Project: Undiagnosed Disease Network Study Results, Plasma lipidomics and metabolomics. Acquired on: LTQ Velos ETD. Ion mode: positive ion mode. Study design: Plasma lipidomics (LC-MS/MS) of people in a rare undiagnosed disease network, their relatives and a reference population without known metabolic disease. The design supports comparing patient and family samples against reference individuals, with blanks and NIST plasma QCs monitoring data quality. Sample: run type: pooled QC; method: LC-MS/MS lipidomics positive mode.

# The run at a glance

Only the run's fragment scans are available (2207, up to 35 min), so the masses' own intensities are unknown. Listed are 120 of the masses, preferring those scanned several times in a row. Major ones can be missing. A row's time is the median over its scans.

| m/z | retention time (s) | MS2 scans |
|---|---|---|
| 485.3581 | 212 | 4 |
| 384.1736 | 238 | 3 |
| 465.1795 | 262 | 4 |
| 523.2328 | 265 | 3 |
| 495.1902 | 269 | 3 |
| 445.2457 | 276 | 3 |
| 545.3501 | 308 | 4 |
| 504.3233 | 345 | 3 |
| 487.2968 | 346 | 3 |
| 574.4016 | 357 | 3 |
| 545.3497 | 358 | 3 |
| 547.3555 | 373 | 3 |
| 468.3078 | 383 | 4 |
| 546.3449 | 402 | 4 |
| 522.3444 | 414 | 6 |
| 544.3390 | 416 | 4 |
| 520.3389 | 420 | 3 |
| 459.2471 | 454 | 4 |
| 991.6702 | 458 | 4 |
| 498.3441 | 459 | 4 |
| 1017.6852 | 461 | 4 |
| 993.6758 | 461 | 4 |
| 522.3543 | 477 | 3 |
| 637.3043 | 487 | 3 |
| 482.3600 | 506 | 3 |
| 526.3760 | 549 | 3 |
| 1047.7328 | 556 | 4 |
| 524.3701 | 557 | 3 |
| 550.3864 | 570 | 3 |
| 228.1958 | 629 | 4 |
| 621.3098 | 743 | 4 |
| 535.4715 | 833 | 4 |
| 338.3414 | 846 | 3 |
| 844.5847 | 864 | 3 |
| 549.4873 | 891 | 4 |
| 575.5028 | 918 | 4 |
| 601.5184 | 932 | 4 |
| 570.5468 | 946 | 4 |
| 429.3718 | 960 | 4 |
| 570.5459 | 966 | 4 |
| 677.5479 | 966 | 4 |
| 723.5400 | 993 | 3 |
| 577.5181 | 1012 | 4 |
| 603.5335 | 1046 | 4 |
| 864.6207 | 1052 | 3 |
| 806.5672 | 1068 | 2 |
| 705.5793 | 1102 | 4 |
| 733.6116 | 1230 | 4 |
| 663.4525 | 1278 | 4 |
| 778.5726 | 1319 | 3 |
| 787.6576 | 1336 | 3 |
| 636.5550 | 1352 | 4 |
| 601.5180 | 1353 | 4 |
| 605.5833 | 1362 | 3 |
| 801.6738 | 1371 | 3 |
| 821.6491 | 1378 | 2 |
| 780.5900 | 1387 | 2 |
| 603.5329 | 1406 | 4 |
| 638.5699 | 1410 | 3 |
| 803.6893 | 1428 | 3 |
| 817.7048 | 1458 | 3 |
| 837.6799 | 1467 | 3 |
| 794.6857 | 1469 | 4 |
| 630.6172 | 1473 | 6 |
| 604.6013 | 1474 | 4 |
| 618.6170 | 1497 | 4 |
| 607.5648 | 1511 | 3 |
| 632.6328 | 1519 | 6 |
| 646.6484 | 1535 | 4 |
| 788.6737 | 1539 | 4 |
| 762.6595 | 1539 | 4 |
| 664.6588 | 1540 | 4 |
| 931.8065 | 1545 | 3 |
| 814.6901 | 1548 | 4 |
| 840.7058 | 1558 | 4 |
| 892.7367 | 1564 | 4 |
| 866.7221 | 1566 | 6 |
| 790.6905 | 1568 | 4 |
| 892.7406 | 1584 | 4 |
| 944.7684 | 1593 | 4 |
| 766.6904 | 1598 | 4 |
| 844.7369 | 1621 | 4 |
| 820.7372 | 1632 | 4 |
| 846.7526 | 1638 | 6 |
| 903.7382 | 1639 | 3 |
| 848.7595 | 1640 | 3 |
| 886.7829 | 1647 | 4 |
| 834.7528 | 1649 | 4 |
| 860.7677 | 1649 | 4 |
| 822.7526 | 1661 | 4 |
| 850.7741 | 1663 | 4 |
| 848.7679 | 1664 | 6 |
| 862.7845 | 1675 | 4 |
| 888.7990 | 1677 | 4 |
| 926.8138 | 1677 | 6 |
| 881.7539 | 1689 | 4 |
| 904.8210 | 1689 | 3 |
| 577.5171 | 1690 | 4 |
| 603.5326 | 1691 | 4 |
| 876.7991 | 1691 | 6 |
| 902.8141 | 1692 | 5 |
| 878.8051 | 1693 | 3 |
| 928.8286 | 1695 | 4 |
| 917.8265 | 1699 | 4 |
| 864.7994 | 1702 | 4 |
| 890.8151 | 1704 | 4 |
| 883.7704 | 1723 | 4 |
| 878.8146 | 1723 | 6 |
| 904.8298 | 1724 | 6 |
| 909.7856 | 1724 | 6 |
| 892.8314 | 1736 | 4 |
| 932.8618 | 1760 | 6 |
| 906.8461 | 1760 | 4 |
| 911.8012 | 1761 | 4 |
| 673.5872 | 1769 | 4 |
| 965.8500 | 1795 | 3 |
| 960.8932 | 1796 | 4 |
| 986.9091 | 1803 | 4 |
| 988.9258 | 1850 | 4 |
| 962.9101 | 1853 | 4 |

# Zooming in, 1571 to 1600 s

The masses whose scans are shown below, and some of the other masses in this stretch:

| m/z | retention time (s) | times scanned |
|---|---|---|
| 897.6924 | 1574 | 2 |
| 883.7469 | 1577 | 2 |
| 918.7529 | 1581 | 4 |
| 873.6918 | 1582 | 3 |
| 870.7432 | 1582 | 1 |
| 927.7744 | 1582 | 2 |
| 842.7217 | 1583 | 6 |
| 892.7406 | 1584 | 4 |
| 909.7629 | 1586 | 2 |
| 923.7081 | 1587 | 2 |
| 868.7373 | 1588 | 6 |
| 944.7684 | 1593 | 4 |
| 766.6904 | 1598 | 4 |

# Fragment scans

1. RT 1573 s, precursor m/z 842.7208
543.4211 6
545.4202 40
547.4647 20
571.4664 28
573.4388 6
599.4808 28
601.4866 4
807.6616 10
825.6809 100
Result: The ion is C53H96NO6+.

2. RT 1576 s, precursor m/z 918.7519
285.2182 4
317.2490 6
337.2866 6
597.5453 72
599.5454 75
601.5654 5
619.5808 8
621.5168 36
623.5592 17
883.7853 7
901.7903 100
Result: Tentative composition C59H100NO6+.

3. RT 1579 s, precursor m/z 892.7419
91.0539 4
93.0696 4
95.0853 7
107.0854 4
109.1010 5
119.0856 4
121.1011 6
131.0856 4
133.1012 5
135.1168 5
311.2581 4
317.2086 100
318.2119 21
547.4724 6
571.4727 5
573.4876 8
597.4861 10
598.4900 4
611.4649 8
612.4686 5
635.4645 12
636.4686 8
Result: The ion is C57H98NO6+.

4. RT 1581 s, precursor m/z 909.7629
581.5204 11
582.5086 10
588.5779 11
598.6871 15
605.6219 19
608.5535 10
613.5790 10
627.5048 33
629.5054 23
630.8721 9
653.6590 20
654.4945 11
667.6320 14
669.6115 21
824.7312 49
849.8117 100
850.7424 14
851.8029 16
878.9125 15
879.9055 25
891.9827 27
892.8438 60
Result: Tentative composition C57H101N2O6+. Another ion of the same compound would help confirm this.

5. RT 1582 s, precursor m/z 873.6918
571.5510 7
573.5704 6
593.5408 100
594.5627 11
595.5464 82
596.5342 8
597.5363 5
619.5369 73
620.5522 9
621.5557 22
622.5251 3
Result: The ion is C55H94NaO6+. This scan alone may not settle the call.

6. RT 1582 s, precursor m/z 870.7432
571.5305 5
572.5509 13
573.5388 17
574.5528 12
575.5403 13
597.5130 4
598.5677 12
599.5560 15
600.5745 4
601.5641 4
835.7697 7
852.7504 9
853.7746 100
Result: The ion is C55H98NO6+. The selected precursor is its M+2 isotope peak.

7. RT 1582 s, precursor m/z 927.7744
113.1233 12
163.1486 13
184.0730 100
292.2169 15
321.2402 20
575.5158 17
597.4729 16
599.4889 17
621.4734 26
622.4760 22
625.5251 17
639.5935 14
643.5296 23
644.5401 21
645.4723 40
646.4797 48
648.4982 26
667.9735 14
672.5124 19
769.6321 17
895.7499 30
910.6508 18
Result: Precursor loses CH4O to 895.7499. Low-mass fragments fit 163.1486 C12H19+.

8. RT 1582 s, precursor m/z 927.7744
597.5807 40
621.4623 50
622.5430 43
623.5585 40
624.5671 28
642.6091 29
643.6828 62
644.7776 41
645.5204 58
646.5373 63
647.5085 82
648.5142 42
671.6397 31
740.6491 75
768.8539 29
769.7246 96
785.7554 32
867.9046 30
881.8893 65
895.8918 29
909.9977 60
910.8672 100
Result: Tentative composition C57H103N2O7+. Another ion of the same compound would help confirm this.

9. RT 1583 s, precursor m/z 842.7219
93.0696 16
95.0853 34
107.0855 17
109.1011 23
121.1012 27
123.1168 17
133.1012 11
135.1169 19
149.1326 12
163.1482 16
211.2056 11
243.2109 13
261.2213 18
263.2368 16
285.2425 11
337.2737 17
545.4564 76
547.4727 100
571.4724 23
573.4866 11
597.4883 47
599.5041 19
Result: Lipid: TG 50:5 (C53H92O6, [M+NH4]+). Only the total of carbons and double bonds is known.
Peaks: 599.5041 C39H67O4+; 597.4883 C39H65O4+; 573.4866 C37H65O4+; 571.4724 C37H63O4+; 547.4727 C35H63O4+; 545.4564 C35H61O4+; 337.2737 C21H37O3+; 285.2425 C17H33O3+; 263.2368 C18H31O+; 261.2213 C18H29O+; 243.2109 C18H27+; 211.2056 C14H27O+; 163.1482 C12H19+; 149.1326 C11H17+; 135.1169 C10H15+; 133.1012 C10H13+; 123.1168 C9H15+; 121.1012 C9H13+; 109.1011 C8H13+; 107.0855 C8H11+; 95.0853 C7H11+; 93.0696 C7H9+

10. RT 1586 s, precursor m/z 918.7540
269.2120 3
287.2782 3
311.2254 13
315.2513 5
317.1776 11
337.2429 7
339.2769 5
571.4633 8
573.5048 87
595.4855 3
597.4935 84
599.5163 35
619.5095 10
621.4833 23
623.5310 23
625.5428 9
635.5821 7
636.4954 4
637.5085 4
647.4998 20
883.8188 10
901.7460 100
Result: Tentative composition C59H100NO6+.

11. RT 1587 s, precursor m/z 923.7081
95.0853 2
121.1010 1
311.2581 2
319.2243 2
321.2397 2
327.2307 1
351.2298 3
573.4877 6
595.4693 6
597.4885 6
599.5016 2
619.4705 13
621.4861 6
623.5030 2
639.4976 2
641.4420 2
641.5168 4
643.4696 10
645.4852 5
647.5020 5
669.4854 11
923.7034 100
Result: Low-mass fragments fit 121.1010 C9H13+, 95.0853 C7H11+.

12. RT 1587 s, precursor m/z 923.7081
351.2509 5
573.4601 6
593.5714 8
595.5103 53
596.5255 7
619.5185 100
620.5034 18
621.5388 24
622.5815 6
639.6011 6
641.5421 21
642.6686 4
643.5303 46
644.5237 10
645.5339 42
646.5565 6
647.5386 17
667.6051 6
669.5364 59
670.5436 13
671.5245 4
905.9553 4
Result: The ion is C59H96NaO6+. This scan alone may not settle the call.

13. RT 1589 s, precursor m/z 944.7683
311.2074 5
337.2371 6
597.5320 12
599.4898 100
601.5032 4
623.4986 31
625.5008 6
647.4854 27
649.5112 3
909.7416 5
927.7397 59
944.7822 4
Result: The ion is C61H102NO6+.
Peaks: 927.7397 C61H99O6+; 599.4898 C38H65NO4+•; 337.2371 C20H33O4+

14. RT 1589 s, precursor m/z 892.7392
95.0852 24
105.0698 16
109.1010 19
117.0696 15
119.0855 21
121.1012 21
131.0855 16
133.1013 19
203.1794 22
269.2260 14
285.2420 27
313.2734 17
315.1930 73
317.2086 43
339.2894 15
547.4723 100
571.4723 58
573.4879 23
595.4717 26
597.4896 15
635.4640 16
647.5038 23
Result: Level 3: TG 54:8 | C57H94O6 | [M+NH4]+. Sum composition; the individual chains are not resolved.
Peaks: 647.5038 C43H67O4+; 595.4717 C39H63O4+; 573.4879 C37H65O4+; 571.4723 C37H63O4+; 547.4723 C35H63O4+; 339.2894 C21H39O3+; 313.2734 C19H37O3+; 285.2420 C17H33O3+; 269.2260 C20H29+; 203.1794 C15H23+; 133.1013 C10H13+; 131.0855 C10H11+; 121.1012 C9H13+; 119.0855 C9H11+; 117.0696 C9H9+; 109.1010 C8H13+; 105.0698 C8H9+; 95.0852 C7H11+

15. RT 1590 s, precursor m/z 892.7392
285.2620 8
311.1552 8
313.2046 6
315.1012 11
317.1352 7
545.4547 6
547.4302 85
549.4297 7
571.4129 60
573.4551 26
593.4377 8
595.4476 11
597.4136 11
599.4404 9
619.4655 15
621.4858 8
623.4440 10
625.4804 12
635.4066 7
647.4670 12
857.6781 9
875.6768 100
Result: The ion is C57H98NO6+. This scan alone may not settle the call. Some main peaks are unassigned, so the spectrum may be mixed.

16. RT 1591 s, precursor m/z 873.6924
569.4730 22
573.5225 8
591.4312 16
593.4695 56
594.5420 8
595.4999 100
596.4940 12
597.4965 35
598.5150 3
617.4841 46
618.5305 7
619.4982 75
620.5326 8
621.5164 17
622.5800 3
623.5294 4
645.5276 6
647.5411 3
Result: Tentative composition C55H94NaO6+. This scan alone may not settle the call.

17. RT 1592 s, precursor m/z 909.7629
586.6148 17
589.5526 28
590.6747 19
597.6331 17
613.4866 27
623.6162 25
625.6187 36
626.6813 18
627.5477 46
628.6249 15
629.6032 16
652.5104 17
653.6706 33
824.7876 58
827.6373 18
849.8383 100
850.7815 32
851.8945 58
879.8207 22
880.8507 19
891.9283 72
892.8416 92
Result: Tentative composition C57H101N2O6+. Another ion of the same compound would help confirm this.

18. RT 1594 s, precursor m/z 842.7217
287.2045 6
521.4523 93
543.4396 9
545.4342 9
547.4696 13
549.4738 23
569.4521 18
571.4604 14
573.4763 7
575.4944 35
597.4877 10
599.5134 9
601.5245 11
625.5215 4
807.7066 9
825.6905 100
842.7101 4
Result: The ion is C53H96NO6+.

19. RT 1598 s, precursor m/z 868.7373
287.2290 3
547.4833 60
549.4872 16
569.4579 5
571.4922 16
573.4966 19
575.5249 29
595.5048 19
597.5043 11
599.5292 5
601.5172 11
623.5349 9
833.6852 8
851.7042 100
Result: The ion is C55H98NO6+.

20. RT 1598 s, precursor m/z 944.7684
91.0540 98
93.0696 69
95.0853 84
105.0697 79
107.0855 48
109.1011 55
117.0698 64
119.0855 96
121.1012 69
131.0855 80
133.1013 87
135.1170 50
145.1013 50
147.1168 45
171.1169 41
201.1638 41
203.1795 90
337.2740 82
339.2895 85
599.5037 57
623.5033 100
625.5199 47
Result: Level 3: TG 58:10 | C61H98O6 | [M+NH4]+.
Peaks: 625.5199 C41H69O4+; 623.5033 C41H67O4+; 599.5037 C39H67O4+; 339.2895 C21H39O3+; 337.2740 C21H37O3+; 203.1795 C15H23+; 201.1638 C15H21+; 171.1169 C13H15+; 147.1168 C11H15+; 145.1013 C11H13+; 135.1170 C10H15+; 133.1013 C10H13+; 131.0855 C10H11+; 121.1012 C9H13+; 119.0855 C9H11+; 117.0698 C9H9+; 109.1011 C8H13+; 107.0855 C8H11+; 105.0697 C8H9+; 95.0853 C7H11+; 93.0696 C7H9+; 91.0540 C7H7+

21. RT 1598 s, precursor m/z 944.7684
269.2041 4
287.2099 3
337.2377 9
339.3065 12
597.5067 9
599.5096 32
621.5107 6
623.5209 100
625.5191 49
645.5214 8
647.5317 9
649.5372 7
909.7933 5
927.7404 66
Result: Tentative composition C61H102NO6+.
Peaks: 927.7404 C61H99O6+; 645.5214 C44H69O3+; 625.5191 C41H69O4+; 597.5067 C36H69O6+; 337.2377 C20H33O4+

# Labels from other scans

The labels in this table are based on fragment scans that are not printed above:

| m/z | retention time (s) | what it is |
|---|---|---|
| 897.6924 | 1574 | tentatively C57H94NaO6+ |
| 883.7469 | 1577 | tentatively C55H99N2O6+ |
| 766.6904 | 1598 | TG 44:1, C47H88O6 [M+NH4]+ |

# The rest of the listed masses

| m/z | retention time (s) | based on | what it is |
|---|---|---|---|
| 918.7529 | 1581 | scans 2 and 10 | tentatively C59H100NO6+ |
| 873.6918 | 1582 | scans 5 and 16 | probably C55H94NaO6+ |
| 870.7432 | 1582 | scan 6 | perhaps an isotope peak of C55H98NO6+ |
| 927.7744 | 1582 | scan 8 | tentatively C57H103N2O7+ |
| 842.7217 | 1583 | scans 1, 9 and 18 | TG 50:5, C53H92O6 [M+NH4]+ |
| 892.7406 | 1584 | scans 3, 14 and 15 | TG 54:8, C57H94O6 [M+NH4]+ |
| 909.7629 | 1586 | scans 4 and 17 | tentatively C57H101N2O6+ |
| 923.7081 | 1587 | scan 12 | probably C59H96NaO6+ |
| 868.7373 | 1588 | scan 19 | probably C55H98NO6+ |
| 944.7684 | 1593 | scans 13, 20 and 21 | TG 58:10, C61H98O6 [M+NH4]+ |